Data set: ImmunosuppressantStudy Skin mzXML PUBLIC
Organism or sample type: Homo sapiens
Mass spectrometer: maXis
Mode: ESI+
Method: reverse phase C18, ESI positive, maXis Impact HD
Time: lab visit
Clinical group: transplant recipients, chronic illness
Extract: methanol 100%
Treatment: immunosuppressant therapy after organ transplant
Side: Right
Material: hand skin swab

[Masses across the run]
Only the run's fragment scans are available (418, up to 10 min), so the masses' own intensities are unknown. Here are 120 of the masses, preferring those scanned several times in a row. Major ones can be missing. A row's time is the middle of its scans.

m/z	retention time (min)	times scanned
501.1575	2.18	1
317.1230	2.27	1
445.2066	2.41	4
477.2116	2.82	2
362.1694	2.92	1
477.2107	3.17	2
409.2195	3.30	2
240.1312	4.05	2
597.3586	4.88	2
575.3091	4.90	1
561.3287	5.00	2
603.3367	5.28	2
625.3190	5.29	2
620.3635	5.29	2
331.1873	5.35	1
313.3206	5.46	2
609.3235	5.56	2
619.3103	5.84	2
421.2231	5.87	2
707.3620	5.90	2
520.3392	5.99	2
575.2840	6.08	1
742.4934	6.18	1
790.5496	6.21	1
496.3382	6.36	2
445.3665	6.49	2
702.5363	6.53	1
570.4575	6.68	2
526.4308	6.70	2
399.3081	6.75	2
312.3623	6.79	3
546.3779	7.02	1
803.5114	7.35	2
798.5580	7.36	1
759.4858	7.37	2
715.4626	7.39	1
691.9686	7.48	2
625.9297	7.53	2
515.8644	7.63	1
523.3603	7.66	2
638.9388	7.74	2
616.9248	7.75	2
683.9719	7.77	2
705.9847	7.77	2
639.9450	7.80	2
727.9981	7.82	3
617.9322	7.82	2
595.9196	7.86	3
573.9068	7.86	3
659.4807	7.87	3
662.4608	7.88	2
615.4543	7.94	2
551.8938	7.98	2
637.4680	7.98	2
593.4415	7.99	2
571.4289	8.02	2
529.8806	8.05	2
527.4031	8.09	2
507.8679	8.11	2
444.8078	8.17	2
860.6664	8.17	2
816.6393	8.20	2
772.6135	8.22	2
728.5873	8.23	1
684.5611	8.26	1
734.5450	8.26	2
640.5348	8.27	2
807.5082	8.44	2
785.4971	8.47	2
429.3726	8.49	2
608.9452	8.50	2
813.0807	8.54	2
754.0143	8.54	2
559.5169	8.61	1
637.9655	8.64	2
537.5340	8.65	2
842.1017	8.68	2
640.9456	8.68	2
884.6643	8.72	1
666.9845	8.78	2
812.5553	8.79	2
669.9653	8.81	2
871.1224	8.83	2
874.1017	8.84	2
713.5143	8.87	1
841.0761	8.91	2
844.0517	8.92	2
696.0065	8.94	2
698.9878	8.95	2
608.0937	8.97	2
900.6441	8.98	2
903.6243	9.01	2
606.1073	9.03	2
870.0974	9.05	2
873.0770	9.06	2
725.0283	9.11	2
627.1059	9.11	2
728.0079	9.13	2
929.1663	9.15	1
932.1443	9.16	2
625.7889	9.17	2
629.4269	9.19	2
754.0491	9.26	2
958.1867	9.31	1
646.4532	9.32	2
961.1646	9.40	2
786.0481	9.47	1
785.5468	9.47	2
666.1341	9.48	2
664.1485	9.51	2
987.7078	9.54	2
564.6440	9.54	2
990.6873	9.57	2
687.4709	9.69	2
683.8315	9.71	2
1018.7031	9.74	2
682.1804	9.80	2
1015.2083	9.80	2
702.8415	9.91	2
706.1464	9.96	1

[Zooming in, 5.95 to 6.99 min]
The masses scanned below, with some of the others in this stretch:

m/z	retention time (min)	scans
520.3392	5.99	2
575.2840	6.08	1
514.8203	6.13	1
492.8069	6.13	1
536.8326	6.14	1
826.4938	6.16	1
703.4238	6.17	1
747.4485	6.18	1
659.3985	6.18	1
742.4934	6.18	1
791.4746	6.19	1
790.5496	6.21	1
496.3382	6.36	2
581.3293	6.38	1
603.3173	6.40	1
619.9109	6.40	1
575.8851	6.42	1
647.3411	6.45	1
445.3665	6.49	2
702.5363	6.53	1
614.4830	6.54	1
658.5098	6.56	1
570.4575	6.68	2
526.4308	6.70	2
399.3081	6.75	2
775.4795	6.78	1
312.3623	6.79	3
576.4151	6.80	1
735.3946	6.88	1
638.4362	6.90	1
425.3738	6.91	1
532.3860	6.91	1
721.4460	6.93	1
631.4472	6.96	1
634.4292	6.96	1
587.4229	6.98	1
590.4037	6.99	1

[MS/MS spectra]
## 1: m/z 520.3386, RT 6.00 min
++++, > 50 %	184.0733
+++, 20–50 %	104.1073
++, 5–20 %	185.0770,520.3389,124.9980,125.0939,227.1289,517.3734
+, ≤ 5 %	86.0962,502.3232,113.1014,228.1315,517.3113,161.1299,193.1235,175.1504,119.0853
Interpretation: Lipid: LPC 18:2 (C26H50NO7P, [M+H]+).

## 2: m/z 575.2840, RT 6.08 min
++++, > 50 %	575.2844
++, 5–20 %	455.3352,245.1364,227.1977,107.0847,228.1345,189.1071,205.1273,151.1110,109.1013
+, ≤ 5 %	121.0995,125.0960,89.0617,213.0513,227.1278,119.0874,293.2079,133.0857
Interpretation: Best ion formula, uncertain: C29H44NaO10+. This scan alone may not settle the call. Estimated probability 0.74.

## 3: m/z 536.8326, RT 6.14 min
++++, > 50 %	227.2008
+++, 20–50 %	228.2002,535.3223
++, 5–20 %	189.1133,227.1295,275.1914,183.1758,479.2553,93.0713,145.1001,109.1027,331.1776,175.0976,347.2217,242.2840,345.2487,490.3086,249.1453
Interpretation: No confident formula. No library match.

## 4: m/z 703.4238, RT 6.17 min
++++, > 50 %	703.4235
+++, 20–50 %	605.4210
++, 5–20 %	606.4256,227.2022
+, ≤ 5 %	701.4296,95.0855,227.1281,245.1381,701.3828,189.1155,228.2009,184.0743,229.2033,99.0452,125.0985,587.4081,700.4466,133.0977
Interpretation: Ion C34H64NaO13+, likely [M+Na]+ of C34H64O13; structure open. This ion alone may not settle the call. Estimated probability 0.86.

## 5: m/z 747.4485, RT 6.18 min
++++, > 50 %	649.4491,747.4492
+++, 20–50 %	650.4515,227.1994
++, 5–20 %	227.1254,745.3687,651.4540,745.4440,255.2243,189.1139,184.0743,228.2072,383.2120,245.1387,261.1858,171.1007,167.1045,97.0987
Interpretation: Ion C36H68NaO14+, likely [M+Na]+ of C36H68O14; structure open. This ion alone may not settle the call. Estimated probability 0.79.

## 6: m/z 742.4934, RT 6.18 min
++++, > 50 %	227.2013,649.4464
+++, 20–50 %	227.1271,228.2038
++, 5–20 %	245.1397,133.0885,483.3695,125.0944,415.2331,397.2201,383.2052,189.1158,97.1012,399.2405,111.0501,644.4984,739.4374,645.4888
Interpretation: Elutes with scan 5, and the two masses fit one molecule, C36H68O14, as [M+Na]+ there and [M+NH4]+ here. So this ion is probably C36H72NO14+.

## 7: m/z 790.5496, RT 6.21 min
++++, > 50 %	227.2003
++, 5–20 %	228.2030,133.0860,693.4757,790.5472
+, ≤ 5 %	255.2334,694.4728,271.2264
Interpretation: [M+NH4]+ of C38H76O15; probably CCCCCCCCCCCC(=O)OCCOCCOCCOCCOCCOCCOCCOCCOCCOCCOCCOCCOCCO or a near isomer. Estimated probability 0.70.

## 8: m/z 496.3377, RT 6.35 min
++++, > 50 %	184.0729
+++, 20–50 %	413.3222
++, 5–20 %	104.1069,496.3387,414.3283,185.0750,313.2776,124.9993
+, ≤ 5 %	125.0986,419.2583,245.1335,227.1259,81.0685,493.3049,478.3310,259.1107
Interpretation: lysophosphatidylcholine; LPC 16:0; C24H50NO7P; [M+H]+.

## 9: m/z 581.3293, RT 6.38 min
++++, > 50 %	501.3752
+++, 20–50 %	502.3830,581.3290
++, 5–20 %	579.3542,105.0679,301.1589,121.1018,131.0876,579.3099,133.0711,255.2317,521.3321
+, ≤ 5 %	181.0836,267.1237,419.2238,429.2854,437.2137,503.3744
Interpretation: Best ion formula, uncertain: C29H50NaO10+. This scan alone may not settle the call. Much of the strong signal is not assigned to this ion.

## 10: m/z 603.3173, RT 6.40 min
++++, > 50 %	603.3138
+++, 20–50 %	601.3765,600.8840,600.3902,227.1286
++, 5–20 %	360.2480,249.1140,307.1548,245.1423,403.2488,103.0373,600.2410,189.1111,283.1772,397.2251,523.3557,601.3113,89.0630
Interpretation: No confident formula. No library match.

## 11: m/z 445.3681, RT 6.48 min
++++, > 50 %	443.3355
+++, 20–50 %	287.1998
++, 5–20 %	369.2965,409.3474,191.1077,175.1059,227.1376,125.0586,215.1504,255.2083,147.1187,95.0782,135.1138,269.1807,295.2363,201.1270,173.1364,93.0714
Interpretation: Neutral losses: 2 H2O to 409.3474. Best ion formula, uncertain: C29H49O3+. Much of the strong signal is not assigned to this ion.

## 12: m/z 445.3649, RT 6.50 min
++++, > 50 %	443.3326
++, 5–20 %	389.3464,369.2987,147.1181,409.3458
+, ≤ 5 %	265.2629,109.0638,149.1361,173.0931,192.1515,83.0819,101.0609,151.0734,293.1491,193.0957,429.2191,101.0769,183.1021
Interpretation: Best ion formula, uncertain: C29H49O3+. This scan alone may not settle the call. Much of the strong signal is not assigned to this ion.

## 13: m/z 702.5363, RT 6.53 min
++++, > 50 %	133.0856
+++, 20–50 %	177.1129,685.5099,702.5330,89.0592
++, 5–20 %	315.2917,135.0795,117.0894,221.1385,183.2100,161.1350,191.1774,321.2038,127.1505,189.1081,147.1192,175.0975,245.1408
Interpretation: Neutral losses: NH3 to 685.5099. Ion C35H76NO12+, likely [M+NH4]+ of C35H72O12; structure open. Estimated probability 0.74.
Chance of each structure for C35H72O12 [M+NH4]+:
CCCCCCCCCCCCCOCCOCCOCCOCCOCCOCCOCCOCCOCCOCCOCCO 0.30
CC(C)CCCCCCCCCCOCCOCCOCCOCCOCCOCCOCCOCCOCCOCCOCCO 0.03
something else 0.67

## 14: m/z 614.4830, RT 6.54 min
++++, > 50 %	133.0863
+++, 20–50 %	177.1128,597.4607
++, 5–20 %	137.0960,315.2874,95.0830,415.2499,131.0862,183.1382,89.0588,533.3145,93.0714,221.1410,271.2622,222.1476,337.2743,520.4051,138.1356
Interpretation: Best ion formula, uncertain: C31H68NO10+. Estimated probability 0.67.
Chance of each structure for C31H64O10 [M+NH4]+:
CCCCCCCCCCCCCOCCOCCOCCOCCOCCOCCOCCOCCOCCO 0.21
CC(C)CCCCCCCCCCOCCOCCOCCOCCOCCOCCOCCOCCOCCO 0.07
COCCCCCCC(OC)C(CCCCCCCCOCCOCCOCCOCCOCCOCCO)OC 0.03
CCCCCCCOCCOCCOCCOCCOCCOCCOCCOCCOCCOCCCCCC 0.03
something else 0.66

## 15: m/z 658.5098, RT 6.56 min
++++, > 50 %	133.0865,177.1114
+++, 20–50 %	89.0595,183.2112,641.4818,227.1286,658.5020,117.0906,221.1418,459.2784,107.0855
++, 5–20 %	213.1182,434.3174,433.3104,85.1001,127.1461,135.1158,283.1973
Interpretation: Neutral losses: NH3 to 641.4818. Best ion formula, uncertain: C33H72NO11+. Estimated probability 0.74.

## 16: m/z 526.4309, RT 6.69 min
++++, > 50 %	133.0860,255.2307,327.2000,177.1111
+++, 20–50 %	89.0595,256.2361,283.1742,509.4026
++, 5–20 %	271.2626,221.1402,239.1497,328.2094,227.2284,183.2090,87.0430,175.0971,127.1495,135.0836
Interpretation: Neutral losses: NH3 to 509.4026. Best ion formula, uncertain: C27H60NO8+. Estimated probability 0.57.

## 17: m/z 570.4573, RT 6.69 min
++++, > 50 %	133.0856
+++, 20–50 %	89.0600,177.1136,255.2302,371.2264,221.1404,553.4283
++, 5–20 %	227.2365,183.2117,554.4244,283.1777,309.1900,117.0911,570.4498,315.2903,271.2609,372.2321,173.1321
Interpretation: Best ion formula, uncertain: C29H64NO9+. Estimated probability 0.69. Likely class: Organooxygen compounds.

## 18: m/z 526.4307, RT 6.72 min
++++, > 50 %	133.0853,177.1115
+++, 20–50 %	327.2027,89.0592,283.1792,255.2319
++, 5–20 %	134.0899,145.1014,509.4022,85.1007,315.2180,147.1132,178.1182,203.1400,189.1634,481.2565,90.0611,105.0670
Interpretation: Neutral losses: NH3 to 509.4022. Best ion formula, uncertain: C27H60NO8+. Estimated probability 0.55.
Chance of each structure for C27H56O8 [M+NH4]+:
CCCCCCCCCCCCCOCCOCCOCCOCCOCCOCCOCCO 0.14
CC(C)CCCCCCCCCCOCCOCCOCCOCCOCCOCCOCCO 0.05
something else 0.81

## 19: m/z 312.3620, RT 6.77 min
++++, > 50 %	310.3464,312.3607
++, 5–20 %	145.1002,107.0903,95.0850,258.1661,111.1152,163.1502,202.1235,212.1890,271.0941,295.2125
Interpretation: Ion formula C21H46N+; adduct and structure open.

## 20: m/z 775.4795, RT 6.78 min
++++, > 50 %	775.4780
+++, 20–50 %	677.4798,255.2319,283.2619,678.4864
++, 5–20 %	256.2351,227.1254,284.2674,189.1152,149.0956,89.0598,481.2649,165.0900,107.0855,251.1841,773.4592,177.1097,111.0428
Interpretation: Fragments with one fitting formula: 107.0855 C8H11+, 89.0598 C4H9O2+. Possible markers: 89.0598 (polyethylene glycol unit). No confident formula. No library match.

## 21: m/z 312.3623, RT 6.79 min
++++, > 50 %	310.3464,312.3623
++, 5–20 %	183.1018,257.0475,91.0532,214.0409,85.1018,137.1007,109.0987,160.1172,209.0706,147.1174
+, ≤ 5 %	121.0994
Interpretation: Best ion formula, uncertain: C21H46N+.

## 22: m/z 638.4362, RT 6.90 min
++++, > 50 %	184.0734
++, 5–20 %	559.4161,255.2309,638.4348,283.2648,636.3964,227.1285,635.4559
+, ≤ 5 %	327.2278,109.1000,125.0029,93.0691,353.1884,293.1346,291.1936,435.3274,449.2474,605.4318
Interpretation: Tentatively the lipid PS O-26:0 (C32H64NO9P, [M+H]+). This scan alone may not settle the call. Estimated probability 0.59.

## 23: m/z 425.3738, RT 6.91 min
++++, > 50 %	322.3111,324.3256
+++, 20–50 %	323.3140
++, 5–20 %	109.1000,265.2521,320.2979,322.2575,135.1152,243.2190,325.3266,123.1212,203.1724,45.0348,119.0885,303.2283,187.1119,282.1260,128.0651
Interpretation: Ion C25H49N2O3+, likely [M+H]+ of C25H48N2O3; structure open. Estimated probability 0.80.
Chance of each structure:
CCCCCCCCC=CCCCCCCCC(=O)NCCC[N+](C)(C)CC(=O)[O-] as [M+H]+ 0.43
CCCCCCCCC=CCCCCCCCC(=O)NCCC[N+](C)(C)CC(=O)O as [M]+ 0.10
something else 0.47

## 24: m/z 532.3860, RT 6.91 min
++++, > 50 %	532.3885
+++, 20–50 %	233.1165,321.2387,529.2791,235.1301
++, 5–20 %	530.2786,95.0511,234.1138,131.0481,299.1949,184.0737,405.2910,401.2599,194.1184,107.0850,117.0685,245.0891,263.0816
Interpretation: Fragments with one fitting formula: 107.0850 C8H11+. No confident formula. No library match.

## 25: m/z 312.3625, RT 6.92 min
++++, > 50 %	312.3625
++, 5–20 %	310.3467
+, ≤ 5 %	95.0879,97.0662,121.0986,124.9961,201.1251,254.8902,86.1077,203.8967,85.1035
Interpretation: Best ion formula, uncertain: C21H46N+.

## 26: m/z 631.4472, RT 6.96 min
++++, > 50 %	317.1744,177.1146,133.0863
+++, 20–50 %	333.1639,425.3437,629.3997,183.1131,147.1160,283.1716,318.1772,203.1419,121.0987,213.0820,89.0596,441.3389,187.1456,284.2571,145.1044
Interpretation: Fragments with one fitting formula: 133.0863 C6H13O3+, 89.0596 C4H9O2+. Possible markers: 133.0863 (polyethylene glycol unit), 89.0596 (polyethylene glycol unit). No confident formula. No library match.

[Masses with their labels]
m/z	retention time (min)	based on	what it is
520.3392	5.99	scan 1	LPC 18:2, C26H50NO7P [M+H]+
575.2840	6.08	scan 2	tentatively C29H44NaO10+
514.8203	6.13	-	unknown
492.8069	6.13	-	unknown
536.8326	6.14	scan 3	unknown
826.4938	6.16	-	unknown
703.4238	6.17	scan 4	probably C34H64O13 [M+Na]+
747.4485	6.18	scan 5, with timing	probably [M+Na]+ of the molecule that gives 742.4934 (C36H68O14)
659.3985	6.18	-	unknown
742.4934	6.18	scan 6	probably C36H68O14 [M+NH4]+
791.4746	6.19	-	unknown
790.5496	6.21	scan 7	likely CCCCCCCCCCCC(=O)OCCOCCOCCOCCOCCOCCOCCOCCOCCOCCOCCOCCOCCO or an isomer, C38H76O15 [M+NH4]+, usually a lab contaminant
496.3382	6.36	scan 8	LPC 16:0, C24H50NO7P [M+H]+
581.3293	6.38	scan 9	tentatively C29H50NaO10+ (the spectrum may be mixed)
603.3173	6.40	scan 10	unknown
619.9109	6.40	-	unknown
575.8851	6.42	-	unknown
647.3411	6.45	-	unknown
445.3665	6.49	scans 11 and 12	tentatively C29H49O3+ (the spectrum may be mixed)
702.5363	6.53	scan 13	probably C35H72O12 [M+NH4]+, in a PEG-type series, so probably a contaminant
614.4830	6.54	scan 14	tentatively C31H68NO10+, in a PEG-type series, so probably a contaminant
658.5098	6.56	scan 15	tentatively C33H72NO11+, in a PEG-type series, so probably a contaminant
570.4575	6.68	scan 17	tentatively C29H64NO9+, in a PEG-type series, so probably a contaminant
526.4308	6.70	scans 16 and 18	tentatively C27H60NO8+, in a PEG-type series, so probably a contaminant
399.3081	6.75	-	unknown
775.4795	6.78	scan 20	unknown
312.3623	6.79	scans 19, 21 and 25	probably C21H46N+
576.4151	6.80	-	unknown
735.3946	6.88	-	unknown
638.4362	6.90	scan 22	tentatively PS O-26:0, C32H64NO9P [M+H]+
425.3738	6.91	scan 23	probably C25H48N2O3 [M+H]+
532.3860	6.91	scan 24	unknown
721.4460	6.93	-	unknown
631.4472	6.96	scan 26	unknown
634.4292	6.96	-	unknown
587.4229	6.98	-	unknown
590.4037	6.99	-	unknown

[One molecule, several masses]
- At 6.18 min, 2 masses probably come from one molecule, C36H68O14: 742.4934 [M+NH4]+ and 747.4485 [M+Na]+.